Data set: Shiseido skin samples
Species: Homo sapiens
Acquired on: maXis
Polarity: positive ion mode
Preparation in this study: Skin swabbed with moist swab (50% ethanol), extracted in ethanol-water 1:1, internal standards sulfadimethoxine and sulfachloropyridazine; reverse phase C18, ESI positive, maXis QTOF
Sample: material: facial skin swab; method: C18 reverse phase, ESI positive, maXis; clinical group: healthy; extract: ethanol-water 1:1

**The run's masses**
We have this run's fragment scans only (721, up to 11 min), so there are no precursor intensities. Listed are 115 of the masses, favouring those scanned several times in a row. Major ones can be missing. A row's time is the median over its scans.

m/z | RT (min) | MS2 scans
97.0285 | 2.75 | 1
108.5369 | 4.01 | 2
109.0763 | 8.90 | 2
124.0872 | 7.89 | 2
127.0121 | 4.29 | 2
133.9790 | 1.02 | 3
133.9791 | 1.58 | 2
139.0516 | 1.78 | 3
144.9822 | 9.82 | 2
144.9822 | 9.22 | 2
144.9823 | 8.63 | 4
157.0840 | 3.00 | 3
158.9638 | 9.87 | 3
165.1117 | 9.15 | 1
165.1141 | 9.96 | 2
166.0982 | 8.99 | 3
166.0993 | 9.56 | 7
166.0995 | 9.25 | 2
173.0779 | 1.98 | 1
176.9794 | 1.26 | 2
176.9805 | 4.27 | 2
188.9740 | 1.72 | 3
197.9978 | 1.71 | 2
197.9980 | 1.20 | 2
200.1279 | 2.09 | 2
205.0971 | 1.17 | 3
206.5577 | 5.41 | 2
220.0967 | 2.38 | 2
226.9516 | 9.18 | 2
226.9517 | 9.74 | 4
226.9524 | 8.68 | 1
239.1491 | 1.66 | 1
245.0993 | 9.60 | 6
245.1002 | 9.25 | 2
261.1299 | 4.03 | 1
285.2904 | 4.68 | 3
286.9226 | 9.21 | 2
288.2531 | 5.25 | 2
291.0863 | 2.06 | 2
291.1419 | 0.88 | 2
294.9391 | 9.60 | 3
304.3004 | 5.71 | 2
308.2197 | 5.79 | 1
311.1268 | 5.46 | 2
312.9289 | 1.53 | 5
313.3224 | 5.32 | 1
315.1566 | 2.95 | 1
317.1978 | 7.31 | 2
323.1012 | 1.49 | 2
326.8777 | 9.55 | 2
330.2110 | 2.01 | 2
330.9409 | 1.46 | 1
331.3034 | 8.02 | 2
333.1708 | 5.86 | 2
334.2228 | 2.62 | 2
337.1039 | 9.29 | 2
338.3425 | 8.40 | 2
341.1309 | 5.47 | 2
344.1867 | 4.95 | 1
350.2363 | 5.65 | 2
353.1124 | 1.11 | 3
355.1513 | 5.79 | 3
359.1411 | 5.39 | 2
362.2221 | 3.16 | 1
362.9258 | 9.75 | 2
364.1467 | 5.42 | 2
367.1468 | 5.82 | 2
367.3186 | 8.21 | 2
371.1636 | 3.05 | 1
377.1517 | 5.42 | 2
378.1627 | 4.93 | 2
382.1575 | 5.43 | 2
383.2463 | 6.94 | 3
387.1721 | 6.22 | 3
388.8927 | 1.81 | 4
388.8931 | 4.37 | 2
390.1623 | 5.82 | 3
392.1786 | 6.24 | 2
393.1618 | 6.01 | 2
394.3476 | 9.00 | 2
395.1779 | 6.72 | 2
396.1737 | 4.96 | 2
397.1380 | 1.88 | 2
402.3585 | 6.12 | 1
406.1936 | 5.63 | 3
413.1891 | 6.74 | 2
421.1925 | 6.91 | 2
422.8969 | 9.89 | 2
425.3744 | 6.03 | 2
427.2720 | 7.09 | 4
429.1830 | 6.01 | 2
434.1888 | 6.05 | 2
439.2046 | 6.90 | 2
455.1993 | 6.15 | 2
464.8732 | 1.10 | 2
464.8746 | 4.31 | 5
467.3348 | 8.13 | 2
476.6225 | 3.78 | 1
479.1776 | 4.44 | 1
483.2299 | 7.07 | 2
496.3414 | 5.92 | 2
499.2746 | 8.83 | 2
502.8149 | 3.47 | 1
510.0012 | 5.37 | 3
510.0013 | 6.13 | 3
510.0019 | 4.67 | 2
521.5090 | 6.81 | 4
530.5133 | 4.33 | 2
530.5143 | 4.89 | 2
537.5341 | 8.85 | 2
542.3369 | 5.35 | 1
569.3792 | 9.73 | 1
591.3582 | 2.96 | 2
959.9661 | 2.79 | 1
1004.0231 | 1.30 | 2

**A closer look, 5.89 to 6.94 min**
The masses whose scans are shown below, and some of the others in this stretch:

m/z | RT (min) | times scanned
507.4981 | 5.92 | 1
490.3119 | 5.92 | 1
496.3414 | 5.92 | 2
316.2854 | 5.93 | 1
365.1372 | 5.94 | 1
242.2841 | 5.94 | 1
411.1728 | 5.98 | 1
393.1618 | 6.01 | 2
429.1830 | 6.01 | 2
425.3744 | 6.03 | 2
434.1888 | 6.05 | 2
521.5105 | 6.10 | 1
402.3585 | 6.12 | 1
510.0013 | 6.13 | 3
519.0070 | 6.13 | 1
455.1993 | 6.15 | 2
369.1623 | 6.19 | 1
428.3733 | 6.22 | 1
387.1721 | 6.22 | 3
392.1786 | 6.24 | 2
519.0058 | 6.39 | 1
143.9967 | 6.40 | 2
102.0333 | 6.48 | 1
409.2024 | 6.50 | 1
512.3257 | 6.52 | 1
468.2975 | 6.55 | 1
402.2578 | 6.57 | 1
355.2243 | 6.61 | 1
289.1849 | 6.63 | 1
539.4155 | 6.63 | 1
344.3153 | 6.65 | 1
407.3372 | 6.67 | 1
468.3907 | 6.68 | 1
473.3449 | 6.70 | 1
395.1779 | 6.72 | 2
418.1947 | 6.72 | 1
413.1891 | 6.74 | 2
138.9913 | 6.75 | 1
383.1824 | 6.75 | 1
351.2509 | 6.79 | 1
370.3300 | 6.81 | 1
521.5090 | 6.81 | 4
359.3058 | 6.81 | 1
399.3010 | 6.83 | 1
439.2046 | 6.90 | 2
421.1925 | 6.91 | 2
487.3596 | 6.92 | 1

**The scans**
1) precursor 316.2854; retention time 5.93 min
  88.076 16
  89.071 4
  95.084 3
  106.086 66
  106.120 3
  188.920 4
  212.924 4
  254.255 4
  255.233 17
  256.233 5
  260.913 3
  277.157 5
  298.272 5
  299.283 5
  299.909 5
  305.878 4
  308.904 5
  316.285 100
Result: Best ion formula, uncertain: C18H38NO3+. A better scan would help confirm this. (p = 0.72).
Peak formulas, by exact mass:
  316.285: precursor
  298.272: C18H36NO2+ (loss of H2O)
  255.233: C16H31O2+ (loss of C2H7NO)
  106.086: C4H12NO2+
  95.084: C7H11+
  88.076: C4H10NO+
Structure candidates for C18H37NO3 [M+H]+, most likely first:
  N,N-bis(2-hydroxyethyl)tetradecanamide, CCCCCCCCCCCCCC(=O)N(CCO)CCO 0.22
  none of these 0.78

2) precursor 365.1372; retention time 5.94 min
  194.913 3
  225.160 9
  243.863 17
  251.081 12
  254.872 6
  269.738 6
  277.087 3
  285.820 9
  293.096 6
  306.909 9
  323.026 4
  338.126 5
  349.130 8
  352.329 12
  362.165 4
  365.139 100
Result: Ion formula C20H22NaO5+; adduct and structure open. This ion alone may not settle the call.

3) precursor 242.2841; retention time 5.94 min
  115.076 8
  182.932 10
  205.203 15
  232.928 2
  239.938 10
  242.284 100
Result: Best ion formula, uncertain: C16H36N+.

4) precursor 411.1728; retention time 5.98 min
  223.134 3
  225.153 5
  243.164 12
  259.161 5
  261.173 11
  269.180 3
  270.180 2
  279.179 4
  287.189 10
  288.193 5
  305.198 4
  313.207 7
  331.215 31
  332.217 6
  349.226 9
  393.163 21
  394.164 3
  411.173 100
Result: Tentative formulas, best first: C17H33O7P2+, score 0.11. Losses from the precursor: H2O to 393.163, SO3 to 331.215.

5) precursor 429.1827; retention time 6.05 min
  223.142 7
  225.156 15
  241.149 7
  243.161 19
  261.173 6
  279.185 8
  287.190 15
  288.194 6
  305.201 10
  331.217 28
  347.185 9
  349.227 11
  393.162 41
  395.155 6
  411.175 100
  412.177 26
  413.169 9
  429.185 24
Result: Tentative formulas, best first: C23H29N2O4S+, score 0.12. Losses from the precursor: H2O to 411.175, 2 H2O to 393.162, SO3 to 349.227.

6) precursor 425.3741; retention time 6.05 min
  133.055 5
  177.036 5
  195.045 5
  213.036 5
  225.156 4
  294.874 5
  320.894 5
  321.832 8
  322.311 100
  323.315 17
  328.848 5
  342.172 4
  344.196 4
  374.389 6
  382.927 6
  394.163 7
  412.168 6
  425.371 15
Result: Best ion formula, uncertain: C25H49N2O3+. (p = 0.60).
Peak formulas, by exact mass:
  425.371: precursor
  322.311: C21H40NO+
Structure candidates, most likely first:
  CCCCCCCCC=CCCCCCCCC(=O)NCCC[N+](C)(C)CC(=O)[O-] as [M+H]+ 0.44
  CCCCCCCCC=CCCCCCCCC(=O)NCCC[N+](C)(C)CC(=O)O as [M]+ 0.06
  none of these 0.50

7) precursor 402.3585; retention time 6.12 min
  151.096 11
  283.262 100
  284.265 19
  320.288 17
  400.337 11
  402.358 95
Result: Tentatively 2-hexadecanoyloxyethyl-bis(2-hydroxyethyl)-methylazanium, CCCCCCCCCCCCCCCC(=O)OCC[N+](C)(CCO)CCO or a related isomer (C23H48NO4, [M]+). A better scan would help confirm this. (p = 0.64).
Peak formulas, by exact mass:
  402.358: precursor
  283.262: C18H35O2+
  151.096: C6H15O4+

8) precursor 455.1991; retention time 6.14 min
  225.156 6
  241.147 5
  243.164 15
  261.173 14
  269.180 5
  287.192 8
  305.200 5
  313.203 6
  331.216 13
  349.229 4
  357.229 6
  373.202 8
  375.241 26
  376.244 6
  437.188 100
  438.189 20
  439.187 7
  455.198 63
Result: Tentative formulas, best first: C25H31N2O4S+, score 0.19; C18H36N2O7PS+, score 0.15. Losses from the precursor: H2O to 437.188, SO3 to 375.241.

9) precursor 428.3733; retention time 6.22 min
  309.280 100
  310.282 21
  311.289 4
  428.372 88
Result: Ion formula C25H50NO4+; adduct and structure open. A better scan would help confirm this. (p = 0.96).
Peak formulas, by exact mass:
  428.372: precursor
  309.280: C20H37O2+

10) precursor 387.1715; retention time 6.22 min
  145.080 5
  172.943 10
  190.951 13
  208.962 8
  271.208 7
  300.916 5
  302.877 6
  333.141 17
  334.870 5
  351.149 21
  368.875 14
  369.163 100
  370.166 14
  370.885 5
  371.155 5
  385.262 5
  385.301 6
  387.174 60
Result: Losses from the precursor: H2O to 369.163, 2 H2O to 351.149, 3 H2O to 333.141.

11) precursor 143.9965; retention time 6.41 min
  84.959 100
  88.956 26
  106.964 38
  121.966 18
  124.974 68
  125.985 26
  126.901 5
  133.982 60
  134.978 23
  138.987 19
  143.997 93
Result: Likely inorganic or metal-containing ion. (p = 0.80)

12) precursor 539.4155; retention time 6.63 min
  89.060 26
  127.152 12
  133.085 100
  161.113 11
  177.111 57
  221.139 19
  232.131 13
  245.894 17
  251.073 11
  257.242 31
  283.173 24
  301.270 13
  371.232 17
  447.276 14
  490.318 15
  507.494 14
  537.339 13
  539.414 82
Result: Ion C28H59O9+, likely [M+H]+ of C28H58O9; structure open. (p = 0.90). Likely class: Organooxygen compounds.
Peak formulas, by exact mass:
  539.414: precursor
  371.232: C16H35O9+
  283.173: C12H27O7+
  221.139: C10H21O5+
  177.111: C8H17O4+
  133.085: C6H13O3+
  89.060: C4H9O2+
Structure candidates for C28H58O9 [M+H]+, most likely first:
  Octaethylene glycol monododecyl ether, CCCCCCCCCCCCOCCOCCOCCOCCOCCOCCOCCOCCO 0.49
  CCCCCCOCCOCCOCCOCCOCCOCCOCCOCCOCCCCCC 0.07
  CCCCCCCCCCCCC(O)COCCOCCOCCOCCOCCOCCOCCO 0.06
  CCCCCCCCOCCOCCOCCOCCOCCOCCOCCOCCOCCCC 0.03
  none of these 0.35

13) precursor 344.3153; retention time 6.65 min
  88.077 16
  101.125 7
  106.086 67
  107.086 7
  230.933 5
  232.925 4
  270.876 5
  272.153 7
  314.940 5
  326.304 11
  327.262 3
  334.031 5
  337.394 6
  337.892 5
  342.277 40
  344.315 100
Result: Ion C20H42NO3+, likely [M+H]+ of C20H41NO3; structure open. (p = 0.72).
Peak formulas, by exact mass:
  344.315: precursor
  326.304: C20H40NO2+ (loss of H2O)
  107.086: C8H11+
  106.086: C4H12NO2+
  88.077: C4H10NO+
Structure candidates for C20H41NO3 [M+H]+, most likely first:
  N,N-bis(2-hydroxyethyl)hexadecanamide, CCCCCCCCCCCCCCCC(=O)N(CCO)CCO 0.17
  none of these 0.83

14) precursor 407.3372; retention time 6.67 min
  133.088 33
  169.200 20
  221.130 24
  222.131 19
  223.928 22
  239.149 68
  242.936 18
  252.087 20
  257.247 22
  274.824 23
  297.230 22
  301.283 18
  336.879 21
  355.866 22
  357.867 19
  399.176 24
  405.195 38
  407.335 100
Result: Best ion formula, uncertain: C22H47O6+. A better scan would help confirm this. Much of the strong signal is not assigned to this ion.

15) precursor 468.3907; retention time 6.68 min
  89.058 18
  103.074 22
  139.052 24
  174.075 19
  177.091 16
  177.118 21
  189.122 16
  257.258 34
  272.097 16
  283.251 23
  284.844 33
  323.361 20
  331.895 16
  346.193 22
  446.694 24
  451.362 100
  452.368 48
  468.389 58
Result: Ion formula C24H54NO7+; adduct and structure open. A better scan would help confirm this.

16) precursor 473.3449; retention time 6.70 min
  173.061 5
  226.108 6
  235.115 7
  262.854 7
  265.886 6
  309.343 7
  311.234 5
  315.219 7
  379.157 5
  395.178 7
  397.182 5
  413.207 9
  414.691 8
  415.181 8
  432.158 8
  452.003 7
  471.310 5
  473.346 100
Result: Best ion formula, uncertain: C24H50NaO7+. This ion alone may not settle the call.

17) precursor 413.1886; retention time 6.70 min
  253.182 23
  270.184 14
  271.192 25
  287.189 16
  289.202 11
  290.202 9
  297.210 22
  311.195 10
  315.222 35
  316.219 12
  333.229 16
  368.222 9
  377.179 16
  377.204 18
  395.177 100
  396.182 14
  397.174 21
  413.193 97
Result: Tentatively Cinalukast, CCC(CC)(CC(=O)Nc1cccc(C=Cc2nc(C3CCC3)cs2)c1)C(=O)O (C23H28N2O3S, [M+H]+). (p = 0.61).
Peak formulas, by exact mass:
  413.193: precursor
  395.177: C23H27N2O2S+ (loss of H2O)
  333.229: C23H29N2+ (loss of SO3)
  270.184: C18H24NO+
  253.182: C15H25O3+
Structure candidates for C23H28N2O3S [M+H]+, most likely first:
  Cinalukast, CCC(CC)(CC(=O)Nc1cccc(C=Cc2nc(C3CCC3)cs2)c1)C(=O)O 0.61
  none of these 0.39

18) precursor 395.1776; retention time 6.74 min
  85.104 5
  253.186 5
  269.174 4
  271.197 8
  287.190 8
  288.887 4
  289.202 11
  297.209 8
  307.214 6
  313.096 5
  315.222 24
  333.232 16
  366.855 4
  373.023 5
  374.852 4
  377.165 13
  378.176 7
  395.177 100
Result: Elutes with scan 17, and the two masses fit one molecule, C23H28N2O3S, as [M+H]+ there and [M+H-H2O]+ here. The ion is then C23H27N2O2S+.

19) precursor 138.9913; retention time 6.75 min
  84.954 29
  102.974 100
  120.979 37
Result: Probably not a sample metabolite as such: calcium adduct ion, CaCH7O5+. (p = 0.79)

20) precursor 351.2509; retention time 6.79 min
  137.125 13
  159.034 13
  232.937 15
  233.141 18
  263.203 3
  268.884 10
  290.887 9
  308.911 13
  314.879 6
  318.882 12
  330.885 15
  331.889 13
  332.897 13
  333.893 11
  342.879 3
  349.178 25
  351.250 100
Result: Ion formula C19H36NaO4+; adduct and structure open. This ion alone may not settle the call. Much of the strong signal is not assigned to this ion.

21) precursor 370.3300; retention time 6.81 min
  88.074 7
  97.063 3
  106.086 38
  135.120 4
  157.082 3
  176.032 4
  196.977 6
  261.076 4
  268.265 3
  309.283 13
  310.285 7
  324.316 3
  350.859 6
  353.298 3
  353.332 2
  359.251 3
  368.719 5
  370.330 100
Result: Best ion formula, uncertain: C22H44NO3+. (p = 0.85).
Peak formulas, by exact mass:
  370.330: precursor
  309.283: C20H37O2+ (loss of C2H7NO)
  268.265: C17H34NO+
  106.086: C4H12NO2+

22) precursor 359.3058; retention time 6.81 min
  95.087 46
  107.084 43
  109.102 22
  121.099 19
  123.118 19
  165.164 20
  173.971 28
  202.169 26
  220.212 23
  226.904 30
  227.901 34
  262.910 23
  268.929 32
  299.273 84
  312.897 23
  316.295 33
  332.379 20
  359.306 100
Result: Ion formula C23H39N2O+; adduct and structure open. A better scan would help confirm this.

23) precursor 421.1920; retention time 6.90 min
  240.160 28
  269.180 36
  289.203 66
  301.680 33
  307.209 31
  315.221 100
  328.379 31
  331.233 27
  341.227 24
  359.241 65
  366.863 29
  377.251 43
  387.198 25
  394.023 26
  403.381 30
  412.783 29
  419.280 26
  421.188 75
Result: Losses from the precursor: HPO3 to 341.227.

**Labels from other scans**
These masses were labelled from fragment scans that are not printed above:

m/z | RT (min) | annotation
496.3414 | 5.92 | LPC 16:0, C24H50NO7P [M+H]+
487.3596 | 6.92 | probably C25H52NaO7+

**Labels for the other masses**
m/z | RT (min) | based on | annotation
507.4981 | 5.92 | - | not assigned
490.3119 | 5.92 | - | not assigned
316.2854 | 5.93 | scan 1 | tentatively C18H38NO3+
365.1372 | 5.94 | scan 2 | probably C20H22NaO5+
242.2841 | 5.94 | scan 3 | tentatively C16H36N+
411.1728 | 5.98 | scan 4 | not assigned
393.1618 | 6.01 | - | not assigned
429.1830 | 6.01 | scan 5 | not assigned
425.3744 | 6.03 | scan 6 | tentatively C25H49N2O3+
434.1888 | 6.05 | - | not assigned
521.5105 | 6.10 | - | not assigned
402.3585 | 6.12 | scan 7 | tentatively 2-hexadecanoyloxyethyl-bis(2-hydroxyethyl)-methylazanium or an isomer, C23H48NO4 [M]+, usually a lab contaminant
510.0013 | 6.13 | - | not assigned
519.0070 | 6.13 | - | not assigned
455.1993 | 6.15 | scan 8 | not assigned
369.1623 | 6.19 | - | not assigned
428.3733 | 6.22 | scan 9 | probably C25H50NO4+
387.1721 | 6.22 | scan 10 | not assigned
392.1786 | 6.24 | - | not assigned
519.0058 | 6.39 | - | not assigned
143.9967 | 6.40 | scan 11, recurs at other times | probably an inorganic or metal-containing ion (perhaps background, or a peak's tail)
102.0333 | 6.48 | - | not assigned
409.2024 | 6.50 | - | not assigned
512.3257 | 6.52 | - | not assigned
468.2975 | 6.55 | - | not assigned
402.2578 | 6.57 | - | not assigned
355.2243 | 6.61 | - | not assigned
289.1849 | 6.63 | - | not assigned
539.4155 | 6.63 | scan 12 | probably C28H58O9 [M+H]+
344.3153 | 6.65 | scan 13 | probably C20H41NO3 [M+H]+
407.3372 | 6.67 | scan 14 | tentatively C22H47O6+ (the spectrum may be mixed)
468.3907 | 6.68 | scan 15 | probably C24H54NO7+
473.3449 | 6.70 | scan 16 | tentatively C24H50NaO7+
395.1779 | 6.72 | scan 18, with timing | probably [M+H-H2O]+ of the molecule that gives 413.1891 (tentatively Cinalukast)
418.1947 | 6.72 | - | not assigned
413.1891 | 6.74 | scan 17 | tentatively Cinalukast, C23H28N2O3S [M+H]+
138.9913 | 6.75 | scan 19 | probably a calcium adduct ion
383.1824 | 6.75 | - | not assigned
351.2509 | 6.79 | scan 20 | probably C19H36NaO4+ (the spectrum may be mixed)
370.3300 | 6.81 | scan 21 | tentatively C22H44NO3+
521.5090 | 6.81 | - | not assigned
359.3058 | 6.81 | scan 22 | probably C23H39N2O+
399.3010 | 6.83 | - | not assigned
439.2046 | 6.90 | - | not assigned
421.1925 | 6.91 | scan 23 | not assigned

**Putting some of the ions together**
- At 6.74 min, 2 masses probably come from one molecule, tentatively Cinalukast (C23H28N2O3S): 413.1891 [M+H]+ and 395.1779 [M+H-H2O]+.